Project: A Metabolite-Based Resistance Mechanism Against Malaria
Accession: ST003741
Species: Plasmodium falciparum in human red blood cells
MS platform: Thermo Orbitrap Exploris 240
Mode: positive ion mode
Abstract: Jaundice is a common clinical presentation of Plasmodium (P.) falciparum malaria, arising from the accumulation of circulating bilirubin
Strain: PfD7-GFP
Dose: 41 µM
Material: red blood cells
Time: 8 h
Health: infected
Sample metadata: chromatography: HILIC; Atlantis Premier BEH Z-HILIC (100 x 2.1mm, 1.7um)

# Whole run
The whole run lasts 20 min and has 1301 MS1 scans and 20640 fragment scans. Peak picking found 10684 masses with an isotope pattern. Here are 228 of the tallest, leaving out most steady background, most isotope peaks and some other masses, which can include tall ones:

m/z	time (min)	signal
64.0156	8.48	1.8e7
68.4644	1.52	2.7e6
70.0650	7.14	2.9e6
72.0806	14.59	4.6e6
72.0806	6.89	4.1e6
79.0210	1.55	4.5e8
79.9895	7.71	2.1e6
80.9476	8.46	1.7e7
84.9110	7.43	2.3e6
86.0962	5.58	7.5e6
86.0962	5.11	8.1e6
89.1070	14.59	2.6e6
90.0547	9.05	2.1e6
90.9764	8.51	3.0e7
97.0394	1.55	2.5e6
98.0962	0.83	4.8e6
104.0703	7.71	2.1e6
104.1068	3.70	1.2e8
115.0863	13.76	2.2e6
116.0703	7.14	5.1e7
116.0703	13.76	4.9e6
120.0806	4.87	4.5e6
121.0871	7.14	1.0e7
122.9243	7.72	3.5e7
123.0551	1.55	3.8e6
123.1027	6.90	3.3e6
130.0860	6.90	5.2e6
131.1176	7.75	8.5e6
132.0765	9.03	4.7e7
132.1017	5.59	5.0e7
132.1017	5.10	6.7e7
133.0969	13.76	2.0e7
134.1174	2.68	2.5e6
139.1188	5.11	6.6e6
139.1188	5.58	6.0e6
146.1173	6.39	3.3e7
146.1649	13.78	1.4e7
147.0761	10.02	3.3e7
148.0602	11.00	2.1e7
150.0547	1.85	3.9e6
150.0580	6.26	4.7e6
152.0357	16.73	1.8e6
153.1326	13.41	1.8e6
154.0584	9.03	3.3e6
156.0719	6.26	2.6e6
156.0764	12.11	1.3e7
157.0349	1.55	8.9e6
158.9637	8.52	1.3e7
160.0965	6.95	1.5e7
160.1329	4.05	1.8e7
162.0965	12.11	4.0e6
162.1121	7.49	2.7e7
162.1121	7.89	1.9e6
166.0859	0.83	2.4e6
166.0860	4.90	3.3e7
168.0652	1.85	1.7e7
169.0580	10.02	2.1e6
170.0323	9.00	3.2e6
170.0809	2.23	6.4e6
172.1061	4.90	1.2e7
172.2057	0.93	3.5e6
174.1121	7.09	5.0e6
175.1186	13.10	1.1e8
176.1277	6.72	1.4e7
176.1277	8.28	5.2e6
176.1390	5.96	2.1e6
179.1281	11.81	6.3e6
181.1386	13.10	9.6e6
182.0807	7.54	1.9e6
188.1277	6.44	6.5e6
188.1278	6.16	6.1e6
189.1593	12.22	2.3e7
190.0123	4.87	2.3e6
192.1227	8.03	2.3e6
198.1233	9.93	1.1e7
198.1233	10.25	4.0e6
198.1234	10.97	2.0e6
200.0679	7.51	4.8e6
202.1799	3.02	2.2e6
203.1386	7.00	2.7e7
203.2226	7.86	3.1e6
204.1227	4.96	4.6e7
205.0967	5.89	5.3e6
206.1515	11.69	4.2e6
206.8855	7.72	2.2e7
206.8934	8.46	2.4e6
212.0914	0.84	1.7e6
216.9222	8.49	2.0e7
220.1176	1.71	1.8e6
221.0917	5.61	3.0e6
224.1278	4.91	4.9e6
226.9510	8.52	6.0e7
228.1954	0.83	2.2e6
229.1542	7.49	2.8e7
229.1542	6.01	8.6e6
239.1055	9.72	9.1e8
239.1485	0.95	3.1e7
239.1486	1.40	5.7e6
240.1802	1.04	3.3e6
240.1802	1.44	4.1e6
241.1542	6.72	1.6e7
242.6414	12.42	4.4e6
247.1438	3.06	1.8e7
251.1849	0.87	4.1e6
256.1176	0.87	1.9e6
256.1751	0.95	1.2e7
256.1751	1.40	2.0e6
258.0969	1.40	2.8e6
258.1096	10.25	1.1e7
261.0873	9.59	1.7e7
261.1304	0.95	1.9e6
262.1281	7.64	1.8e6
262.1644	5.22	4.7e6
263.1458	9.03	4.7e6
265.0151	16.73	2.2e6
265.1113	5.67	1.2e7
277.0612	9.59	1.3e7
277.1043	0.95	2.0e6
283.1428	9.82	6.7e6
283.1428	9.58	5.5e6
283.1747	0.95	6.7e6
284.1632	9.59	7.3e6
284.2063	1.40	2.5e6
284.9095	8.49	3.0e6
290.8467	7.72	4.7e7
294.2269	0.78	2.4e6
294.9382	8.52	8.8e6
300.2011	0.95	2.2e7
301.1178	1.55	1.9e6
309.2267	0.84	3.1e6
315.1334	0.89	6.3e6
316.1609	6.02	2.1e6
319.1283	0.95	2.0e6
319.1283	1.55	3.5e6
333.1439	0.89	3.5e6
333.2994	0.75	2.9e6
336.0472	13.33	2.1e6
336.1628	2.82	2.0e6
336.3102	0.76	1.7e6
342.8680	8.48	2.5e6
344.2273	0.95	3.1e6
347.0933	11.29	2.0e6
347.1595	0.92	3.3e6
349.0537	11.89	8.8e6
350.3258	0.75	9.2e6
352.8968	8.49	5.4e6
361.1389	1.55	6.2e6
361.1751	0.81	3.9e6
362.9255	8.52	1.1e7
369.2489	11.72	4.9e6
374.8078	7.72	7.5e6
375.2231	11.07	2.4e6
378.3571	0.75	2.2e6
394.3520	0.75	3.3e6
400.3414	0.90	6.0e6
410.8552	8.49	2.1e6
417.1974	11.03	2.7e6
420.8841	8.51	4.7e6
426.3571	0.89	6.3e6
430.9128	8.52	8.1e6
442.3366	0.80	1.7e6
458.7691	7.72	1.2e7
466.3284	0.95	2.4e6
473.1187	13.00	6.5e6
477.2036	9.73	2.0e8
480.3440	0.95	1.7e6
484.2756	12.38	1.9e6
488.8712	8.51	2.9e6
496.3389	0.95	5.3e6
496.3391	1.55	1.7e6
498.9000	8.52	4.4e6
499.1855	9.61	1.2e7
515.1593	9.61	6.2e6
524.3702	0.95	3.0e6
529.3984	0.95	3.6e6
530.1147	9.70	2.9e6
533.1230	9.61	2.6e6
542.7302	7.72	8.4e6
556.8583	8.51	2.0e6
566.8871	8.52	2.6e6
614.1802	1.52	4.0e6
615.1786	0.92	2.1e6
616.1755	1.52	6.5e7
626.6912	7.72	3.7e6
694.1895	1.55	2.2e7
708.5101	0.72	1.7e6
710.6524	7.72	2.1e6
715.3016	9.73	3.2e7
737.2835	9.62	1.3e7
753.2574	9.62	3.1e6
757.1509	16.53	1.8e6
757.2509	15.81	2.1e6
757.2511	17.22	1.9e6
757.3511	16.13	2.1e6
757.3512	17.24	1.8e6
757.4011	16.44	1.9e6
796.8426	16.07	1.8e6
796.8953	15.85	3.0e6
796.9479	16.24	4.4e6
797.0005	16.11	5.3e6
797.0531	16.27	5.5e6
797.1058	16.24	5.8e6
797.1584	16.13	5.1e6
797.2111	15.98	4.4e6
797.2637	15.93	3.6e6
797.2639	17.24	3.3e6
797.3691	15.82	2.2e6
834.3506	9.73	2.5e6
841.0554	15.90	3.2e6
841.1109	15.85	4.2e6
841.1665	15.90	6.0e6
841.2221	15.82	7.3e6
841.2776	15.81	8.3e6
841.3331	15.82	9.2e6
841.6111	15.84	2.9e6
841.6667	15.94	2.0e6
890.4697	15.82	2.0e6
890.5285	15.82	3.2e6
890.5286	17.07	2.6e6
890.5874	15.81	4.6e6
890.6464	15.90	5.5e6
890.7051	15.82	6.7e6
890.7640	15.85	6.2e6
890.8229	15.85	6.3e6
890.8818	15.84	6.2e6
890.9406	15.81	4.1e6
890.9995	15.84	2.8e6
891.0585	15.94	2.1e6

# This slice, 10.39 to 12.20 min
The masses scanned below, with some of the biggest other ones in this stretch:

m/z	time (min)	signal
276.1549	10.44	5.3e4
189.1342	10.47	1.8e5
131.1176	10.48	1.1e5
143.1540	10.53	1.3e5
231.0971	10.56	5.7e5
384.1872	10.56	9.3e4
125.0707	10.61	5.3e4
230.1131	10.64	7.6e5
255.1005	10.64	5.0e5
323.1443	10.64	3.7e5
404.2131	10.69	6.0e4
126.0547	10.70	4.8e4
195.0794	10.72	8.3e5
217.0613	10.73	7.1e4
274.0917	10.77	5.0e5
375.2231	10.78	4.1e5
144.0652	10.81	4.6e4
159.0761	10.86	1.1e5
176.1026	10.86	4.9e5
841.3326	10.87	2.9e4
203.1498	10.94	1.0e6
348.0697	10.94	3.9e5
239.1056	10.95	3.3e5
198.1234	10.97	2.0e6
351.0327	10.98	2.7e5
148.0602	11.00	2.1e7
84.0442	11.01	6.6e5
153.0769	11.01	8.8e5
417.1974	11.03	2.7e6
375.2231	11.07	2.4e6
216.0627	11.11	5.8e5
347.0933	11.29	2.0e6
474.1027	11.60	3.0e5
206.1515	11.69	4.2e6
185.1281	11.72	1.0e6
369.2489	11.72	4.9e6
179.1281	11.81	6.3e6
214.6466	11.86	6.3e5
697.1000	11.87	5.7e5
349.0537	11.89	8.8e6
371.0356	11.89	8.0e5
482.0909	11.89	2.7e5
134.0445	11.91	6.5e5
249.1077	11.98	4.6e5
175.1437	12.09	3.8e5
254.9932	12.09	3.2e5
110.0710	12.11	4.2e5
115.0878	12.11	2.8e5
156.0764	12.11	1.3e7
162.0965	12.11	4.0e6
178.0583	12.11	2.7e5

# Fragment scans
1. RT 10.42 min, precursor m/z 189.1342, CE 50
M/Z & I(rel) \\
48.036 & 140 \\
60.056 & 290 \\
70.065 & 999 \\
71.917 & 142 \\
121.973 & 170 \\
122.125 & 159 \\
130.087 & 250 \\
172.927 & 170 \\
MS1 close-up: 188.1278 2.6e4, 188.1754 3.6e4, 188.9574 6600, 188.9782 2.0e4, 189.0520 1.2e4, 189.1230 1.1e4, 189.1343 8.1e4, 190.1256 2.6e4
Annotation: Likely formula C7H16N4O2 ([M+H]+, ion C7H17N4O2+). Confidence 0.95.
Chance of each structure for C7H16N4O2 [M+H]+:
Arginine methyl ester, COC(=O)C(N)CCCN=C(N)N (0.22)
something else (0.78)
Fragment ions:
130.087 C6H12NO2+ loss of CH5N3
70.065 C4H8N+

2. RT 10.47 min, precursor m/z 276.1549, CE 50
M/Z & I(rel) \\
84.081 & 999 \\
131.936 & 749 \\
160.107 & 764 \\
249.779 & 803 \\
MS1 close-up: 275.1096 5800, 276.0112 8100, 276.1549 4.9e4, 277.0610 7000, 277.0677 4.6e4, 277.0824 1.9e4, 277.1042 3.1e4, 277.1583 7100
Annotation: Best ion formula, uncertain: C11H22N3O5+. This scan alone may not settle the call.

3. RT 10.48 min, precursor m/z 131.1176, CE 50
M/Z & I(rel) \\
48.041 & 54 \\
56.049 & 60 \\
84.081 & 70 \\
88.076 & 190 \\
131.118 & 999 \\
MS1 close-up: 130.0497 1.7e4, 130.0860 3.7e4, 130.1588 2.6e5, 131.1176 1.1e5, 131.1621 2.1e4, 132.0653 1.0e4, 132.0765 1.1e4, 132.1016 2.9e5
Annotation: Ion formula C6H15N2O+; adduct and structure open. May be an in-source fragment. Confidence 1.00.
Fragment ions:
131.118 C6H15N2O+ precursor
88.076 C4H10NO+ loss of C2H5N
84.081 C5H10N+ loss of CH5NO
56.049 C3H6N+ loss of C3H9NO

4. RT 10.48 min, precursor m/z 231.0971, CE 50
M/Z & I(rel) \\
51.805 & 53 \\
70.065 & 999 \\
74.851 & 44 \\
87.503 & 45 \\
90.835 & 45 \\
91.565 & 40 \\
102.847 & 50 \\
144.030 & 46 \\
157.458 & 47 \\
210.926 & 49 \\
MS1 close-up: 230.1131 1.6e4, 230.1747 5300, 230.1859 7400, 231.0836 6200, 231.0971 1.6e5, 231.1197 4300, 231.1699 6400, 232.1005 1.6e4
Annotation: Ion formula C9H15N2O5+; adduct and structure open. Confidence 0.99. Likely class: Carboxylic acids and derivatives.
Fragment ions:
144.030 C5H6NO4+ loss of C4H9NO
70.065 C4H8N+

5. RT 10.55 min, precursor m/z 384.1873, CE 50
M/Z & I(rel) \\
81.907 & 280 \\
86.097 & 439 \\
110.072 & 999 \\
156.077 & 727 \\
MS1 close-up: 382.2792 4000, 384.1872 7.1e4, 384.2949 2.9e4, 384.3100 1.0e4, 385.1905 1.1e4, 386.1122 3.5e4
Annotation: [M+H]+ of C16H25N5O6; a weak lead is CC(C)CC(NC(=O)C(N)CC(=O)O)C(=O)NC(Cc1cnc[nH]1)C(=O)O or something close to it. Confidence 0.51. Likely class: Polypeptides.
Fragment ions:
156.077 C6H10N3O2+
110.072 C5H8N3+
86.097 C5H12N+

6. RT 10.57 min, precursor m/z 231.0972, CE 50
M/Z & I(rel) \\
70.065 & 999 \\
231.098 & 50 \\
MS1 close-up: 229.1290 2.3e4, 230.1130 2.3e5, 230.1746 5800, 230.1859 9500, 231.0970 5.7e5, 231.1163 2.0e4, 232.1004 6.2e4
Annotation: Ion formula C9H15N2O5+; adduct and structure open. Confidence 0.91. Likely class: Carboxylic acids and derivatives.
Fragment ions:
231.098 C9H15N2O5+ precursor
70.065 C4H8N+

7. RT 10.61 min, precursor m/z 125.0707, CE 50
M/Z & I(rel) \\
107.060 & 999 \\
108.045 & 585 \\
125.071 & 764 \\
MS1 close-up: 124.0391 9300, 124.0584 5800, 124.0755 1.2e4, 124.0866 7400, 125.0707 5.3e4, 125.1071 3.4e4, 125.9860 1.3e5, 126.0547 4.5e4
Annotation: Likely formula C6H8N2O ([M+H]+, ion C6H9N2O+). Confidence 0.96.
Chance of each structure for C6H8N2O [M+H]+:
2,4-diaminophenol, Nc1ccc(O)c(N)c1 (0.21)
something else (0.79)
Fragment ions:
125.071 C6H9N2O+ precursor
108.045 C6H6NO+ loss of NH3
107.060 C6H7N2+ loss of H2O

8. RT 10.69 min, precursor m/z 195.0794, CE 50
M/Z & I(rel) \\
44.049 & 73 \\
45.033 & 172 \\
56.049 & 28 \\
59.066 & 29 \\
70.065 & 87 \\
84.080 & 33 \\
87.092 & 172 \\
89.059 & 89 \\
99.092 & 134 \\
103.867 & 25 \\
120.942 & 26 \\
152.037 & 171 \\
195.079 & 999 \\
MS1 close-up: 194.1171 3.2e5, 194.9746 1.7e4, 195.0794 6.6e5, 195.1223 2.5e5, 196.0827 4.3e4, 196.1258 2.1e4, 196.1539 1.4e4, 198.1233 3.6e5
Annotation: Ion formula C6H15N2O3S+; adduct and structure open. Confidence 1.00. Likely class: Diazinanes.
Fragment ions:
195.079 C6H15N2O3S+ precursor
152.037 C4H10NO3S+ loss of C2H5N
99.092 C5H11N2+ loss of CH4O3S
89.059 C4H9O2+
87.092 C4H11N2+
84.080 C5H10N+
70.065 C4H8N+
56.049 C3H6N+
45.033 C2H5O+
44.049 C2H6N+

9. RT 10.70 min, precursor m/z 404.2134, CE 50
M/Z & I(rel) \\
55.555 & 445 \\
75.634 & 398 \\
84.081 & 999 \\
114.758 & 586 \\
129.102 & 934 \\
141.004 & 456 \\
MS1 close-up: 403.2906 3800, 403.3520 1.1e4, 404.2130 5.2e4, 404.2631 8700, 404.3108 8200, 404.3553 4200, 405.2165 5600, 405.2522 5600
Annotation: Best ion formula, uncertain: C16H30N5O7+. Confidence 0.56.
Chance of each structure for C16H29N5O7 [M+H]+:
Glu-Lys-Gln, NCCCCC(NC(=O)C(N)CCC(=O)O)C(=O)NC(CCC(N)=O)C(=O)O (0.37)
something else (0.63)
Fragment ions:
129.102 C6H13N2O+
84.081 C5H10N+

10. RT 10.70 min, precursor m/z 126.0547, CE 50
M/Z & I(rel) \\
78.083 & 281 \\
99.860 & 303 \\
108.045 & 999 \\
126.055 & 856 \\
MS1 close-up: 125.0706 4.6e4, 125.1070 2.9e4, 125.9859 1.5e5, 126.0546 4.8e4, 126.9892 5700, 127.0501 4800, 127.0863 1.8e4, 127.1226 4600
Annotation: Ion formula C6H8NO2+; adduct and structure open. May be an in-source fragment. Confidence 0.98.
Fragment ions:
126.055 C6H8NO2+ precursor
108.045 C6H6NO+ loss of H2O

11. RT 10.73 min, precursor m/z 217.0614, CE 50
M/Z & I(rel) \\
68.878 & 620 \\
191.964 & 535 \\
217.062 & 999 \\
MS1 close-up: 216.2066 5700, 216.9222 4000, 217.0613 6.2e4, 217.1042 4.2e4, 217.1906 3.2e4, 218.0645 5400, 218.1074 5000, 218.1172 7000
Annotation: Ion formula C6H14N2NaO3S+; adduct and structure open. This ion alone may not settle the call. Much of the strong signal is not assigned to this ion. The spectrum may be mixed.

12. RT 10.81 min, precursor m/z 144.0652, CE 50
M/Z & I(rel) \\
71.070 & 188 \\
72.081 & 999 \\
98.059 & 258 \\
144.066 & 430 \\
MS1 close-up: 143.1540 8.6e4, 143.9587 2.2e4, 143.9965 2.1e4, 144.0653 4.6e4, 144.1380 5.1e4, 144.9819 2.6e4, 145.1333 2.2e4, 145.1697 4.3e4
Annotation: Likely formula C6H9NO3 ([M+H]+, ion C6H10NO3+). Confidence 0.86. The spectrum may be mixed.
Chance of each structure for C6H9NO3 [M+H]+:
Trimethadione, CN1C(=O)OC(C)(C)C1=O (0.38)
something else (0.62)
Fragment ions:
144.066 C6H10NO3+ precursor
98.059 C5H8NO+ loss of CH2O2
72.081 C4H10N+ loss of C2O3

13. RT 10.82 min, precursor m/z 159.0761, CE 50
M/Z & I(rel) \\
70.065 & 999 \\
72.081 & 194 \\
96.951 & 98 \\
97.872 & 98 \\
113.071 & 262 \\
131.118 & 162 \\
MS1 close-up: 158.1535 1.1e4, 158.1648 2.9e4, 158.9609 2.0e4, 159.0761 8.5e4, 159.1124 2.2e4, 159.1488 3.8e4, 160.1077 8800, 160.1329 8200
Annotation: Likely formula C6H10N2O3 ([M+H]+, ion C6H11N2O3+). Confidence 0.92.
Chance of each structure for C6H10N2O3 [M+H]+:
6-methyl-2-oxo-1,3-diazinane-4-carboxylic acid, CC1CC(C(=O)O)NC(=O)N1 (0.21)
2-oxo-1,3-diazepane-4-carboxylic acid, O=C1NCCCC(C(=O)O)N1 (0.04)
something else (0.75)
Fragment ions:
113.071 C5H9N2O+ loss of CH2O2
72.081 C4H10N+ loss of C2HNO3
70.065 C4H8N+ loss of C2H3NO3

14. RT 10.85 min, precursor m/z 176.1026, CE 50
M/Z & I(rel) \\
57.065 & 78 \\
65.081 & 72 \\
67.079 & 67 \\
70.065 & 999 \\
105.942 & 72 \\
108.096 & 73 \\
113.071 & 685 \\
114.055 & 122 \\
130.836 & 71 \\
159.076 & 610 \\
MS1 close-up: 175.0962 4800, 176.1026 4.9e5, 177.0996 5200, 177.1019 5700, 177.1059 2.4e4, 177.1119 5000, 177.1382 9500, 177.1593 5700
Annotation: Best structure, with high confidence: Citrulline, NC(=O)NCCCC(N)C(=O)O (C6H13N3O3, [M+H]+). Confidence 0.93. Likely class: Carboxylic acids and derivatives.
Chance of each structure for C6H13N3O3 [M+H]+:
Citrulline, NC(=O)NCCCC(N)C(=O)O (0.93)
something else (0.07)
Fragment ions:
159.076 C6H11N2O3+ loss of NH3
114.055 C5H8NO2+ loss of CH6N2O
113.071 C5H9N2O+ loss of CH5NO2
70.065 C4H8N+

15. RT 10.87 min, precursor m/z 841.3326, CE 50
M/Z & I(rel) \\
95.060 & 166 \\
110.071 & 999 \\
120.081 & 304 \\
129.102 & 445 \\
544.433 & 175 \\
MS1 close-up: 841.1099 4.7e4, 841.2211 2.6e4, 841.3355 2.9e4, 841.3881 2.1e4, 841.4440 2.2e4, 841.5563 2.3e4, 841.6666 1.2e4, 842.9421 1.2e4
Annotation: Low-mass fragments fit 129.102 C6H13N2O+, 120.081 C8H10N+, 110.071 C5H8N3+. The spectrum may be mixed.

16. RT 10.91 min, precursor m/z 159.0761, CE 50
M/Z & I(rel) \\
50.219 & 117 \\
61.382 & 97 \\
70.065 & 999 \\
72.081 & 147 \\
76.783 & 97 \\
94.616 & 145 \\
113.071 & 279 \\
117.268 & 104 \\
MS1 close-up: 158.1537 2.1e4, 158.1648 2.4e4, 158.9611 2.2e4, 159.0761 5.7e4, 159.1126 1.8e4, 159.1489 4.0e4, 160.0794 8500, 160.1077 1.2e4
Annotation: Appears at about the same time as scan 14, and together they fit one molecule, C6H13N3O3, as [M+H]+ there and [M+H-NH3]+ here. The ion is then C6H11N2O3+.
Chance of each structure for C6H10N2O3 [M+H]+:
6-methyl-2-oxo-1,3-diazinane-4-carboxylic acid, CC1CC(C(=O)O)NC(=O)N1 (0.21)
2-oxo-1,3-diazepane-4-carboxylic acid, O=C1NCCCC(C(=O)O)N1 (0.04)
something else (0.75)
Fragment ions:
113.071 C5H9N2O+ loss of CH2O2
72.081 C4H10N+ loss of C2HNO3
70.065 C4H8N+ loss of C2H3NO3

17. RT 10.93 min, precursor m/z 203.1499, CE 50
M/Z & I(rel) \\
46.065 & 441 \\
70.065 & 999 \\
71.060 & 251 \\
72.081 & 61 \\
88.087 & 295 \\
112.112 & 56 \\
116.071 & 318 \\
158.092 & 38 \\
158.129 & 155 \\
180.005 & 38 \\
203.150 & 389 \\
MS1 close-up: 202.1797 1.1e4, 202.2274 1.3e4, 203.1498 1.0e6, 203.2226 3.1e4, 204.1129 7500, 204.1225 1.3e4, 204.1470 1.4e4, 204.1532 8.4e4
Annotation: Likely formula C8H18N4O2 ([M+H]+, ion C8H19N4O2+). Confidence 0.99. Likely class: Carboxylic acids and derivatives.
Fragment ions:
203.150 C8H19N4O2+ precursor
158.129 C7H16N3O+ loss of CH3NO
116.071 C5H10NO2+ loss of C3H9N3
112.112 C7H14N+ loss of CH5N3O2
88.087 C3H10N3+
72.081 C4H10N+
71.060 C3H7N2+
70.065 C4H8N+
46.065 C2H8N+

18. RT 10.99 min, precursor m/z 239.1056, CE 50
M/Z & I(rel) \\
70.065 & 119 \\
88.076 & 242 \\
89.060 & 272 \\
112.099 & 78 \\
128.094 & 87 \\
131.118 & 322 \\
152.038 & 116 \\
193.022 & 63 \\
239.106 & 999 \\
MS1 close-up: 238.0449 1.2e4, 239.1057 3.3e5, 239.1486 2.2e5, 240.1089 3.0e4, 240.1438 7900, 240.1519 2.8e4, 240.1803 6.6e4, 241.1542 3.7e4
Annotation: Best structure, with high confidence: 4-(2-Hydroxyethyl)-1-piperazineethanesulfonic acid, O=S(=O)(O)CCN1CCN(CCO)CC1 (C8H18N2O4S, [M+H]+). Confidence 0.94. Likely class: Diazinanes.
Chance of each structure for C8H18N2O4S [M+H]+:
4-(2-Hydroxyethyl)-1-piperazineethanesulfonic acid, O=S(=O)(O)CCN1CCN(CCO)CC1 (0.94)
something else (0.06)
Fragment ions:
239.106 C8H19N2O4S+ precursor
152.038 C4H10NO3S+ loss of C4H9NO
131.118 C6H15N2O+ from *N1CCN(CCO)CC1
89.060 C4H9O2+
88.076 C4H10NO+
70.065 C4H8N+

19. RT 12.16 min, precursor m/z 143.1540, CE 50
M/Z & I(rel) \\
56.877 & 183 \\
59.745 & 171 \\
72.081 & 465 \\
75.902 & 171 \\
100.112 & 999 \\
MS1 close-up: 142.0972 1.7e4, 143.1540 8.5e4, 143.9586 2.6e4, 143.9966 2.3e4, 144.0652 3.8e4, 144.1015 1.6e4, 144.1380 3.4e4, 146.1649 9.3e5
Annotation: Likely formula C8H18N2 ([M+H]+, ion C8H19N2+). Confidence 0.91.
Fragment ions:
100.112 C6H14N+ loss of C2H5N
72.081 C4H10N+ loss of C4H9N

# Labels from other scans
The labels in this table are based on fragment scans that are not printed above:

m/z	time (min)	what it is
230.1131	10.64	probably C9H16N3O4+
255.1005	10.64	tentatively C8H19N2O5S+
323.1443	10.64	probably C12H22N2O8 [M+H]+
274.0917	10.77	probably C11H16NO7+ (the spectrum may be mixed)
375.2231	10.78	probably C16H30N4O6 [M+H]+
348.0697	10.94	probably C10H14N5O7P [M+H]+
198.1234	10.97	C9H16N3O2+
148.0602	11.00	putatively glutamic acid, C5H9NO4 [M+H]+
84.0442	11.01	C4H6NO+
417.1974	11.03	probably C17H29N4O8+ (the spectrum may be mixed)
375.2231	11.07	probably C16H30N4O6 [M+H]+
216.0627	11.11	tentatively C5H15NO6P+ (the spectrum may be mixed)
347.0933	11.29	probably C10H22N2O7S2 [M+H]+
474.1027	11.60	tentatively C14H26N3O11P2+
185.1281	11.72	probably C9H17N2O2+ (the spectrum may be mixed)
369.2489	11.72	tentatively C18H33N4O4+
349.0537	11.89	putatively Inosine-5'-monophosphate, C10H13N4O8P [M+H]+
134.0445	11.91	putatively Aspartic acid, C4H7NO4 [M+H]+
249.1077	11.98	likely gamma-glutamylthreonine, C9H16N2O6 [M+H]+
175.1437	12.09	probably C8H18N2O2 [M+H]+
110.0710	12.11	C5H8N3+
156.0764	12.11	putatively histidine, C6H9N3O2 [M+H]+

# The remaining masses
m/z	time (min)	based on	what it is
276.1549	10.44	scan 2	tentatively C11H22N3O5+
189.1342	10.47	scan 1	probably C7H16N4O2 [M+H]+
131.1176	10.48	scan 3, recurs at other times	C6H15N2O+ (perhaps background, or a peak's tail)
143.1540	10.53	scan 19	probably C8H18N2 [M+H]+
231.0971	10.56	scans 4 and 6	C9H15N2O5+
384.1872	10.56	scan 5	tentatively CC(C)CC(NC(=O)C(N)CC(=O)O)C(=O)NC(Cc1cnc[nH]1)C(=O)O or an isomer, C16H25N5O6 [M+H]+
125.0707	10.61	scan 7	probably C6H8N2O [M+H]+
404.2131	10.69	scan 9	tentatively C16H30N5O7+
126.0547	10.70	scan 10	C6H8NO2+
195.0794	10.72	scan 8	C6H15N2O3S+
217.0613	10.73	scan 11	probably C6H14N2NaO3S+ (the spectrum may be mixed)
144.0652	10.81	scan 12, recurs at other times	probably C6H9NO3 [M+H]+ (the spectrum may be mixed) (perhaps background, or a peak's tail)
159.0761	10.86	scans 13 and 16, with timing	probably [M+H-NH3]+ of the molecule that gives 176.1026 (Citrulline)
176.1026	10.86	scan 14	Citrulline, C6H13N3O3 [M+H]+
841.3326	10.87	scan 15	unassigned
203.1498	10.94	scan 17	probably C8H18N4O2 [M+H]+
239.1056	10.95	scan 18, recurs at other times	4-(2-Hydroxyethyl)-1-piperazineethanesulfonic acid, C8H18N2O4S [M+H]+, usually a lab contaminant (perhaps background, or a peak's tail)
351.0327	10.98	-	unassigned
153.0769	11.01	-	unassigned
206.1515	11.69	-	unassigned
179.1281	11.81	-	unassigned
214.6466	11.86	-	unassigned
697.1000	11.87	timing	probably [2M+H]+ of the molecule that gives 349.0537 (putatively Inosine-5'-monophosphate)
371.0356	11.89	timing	probably [M+Na]+ of the molecule that gives 349.0537 (putatively Inosine-5'-monophosphate)
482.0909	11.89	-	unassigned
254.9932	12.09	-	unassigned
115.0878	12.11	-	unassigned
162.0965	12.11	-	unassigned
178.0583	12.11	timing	probably [M+Na]+ of the molecule that gives 156.0764 (putatively histidine)

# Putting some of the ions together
- At 10.86 min, 2 masses probably come from one molecule, Citrulline (C6H13N3O3): 176.1026 [M+H]+ and 159.0761 [M+H-NH3]+.
- At 11.89 min, 3 masses probably come from one molecule, putatively Inosine-5'-monophosphate (C10H13N4O8P): 349.0537 [M+H]+, 371.0356 [M+Na]+ and 697.1000 [2M+H]+.
- At 12.11 min, 2 masses probably come from one molecule, putatively histidine (C6H9N3O2): 156.0764 [M+H]+ and 178.0583 [M+Na]+.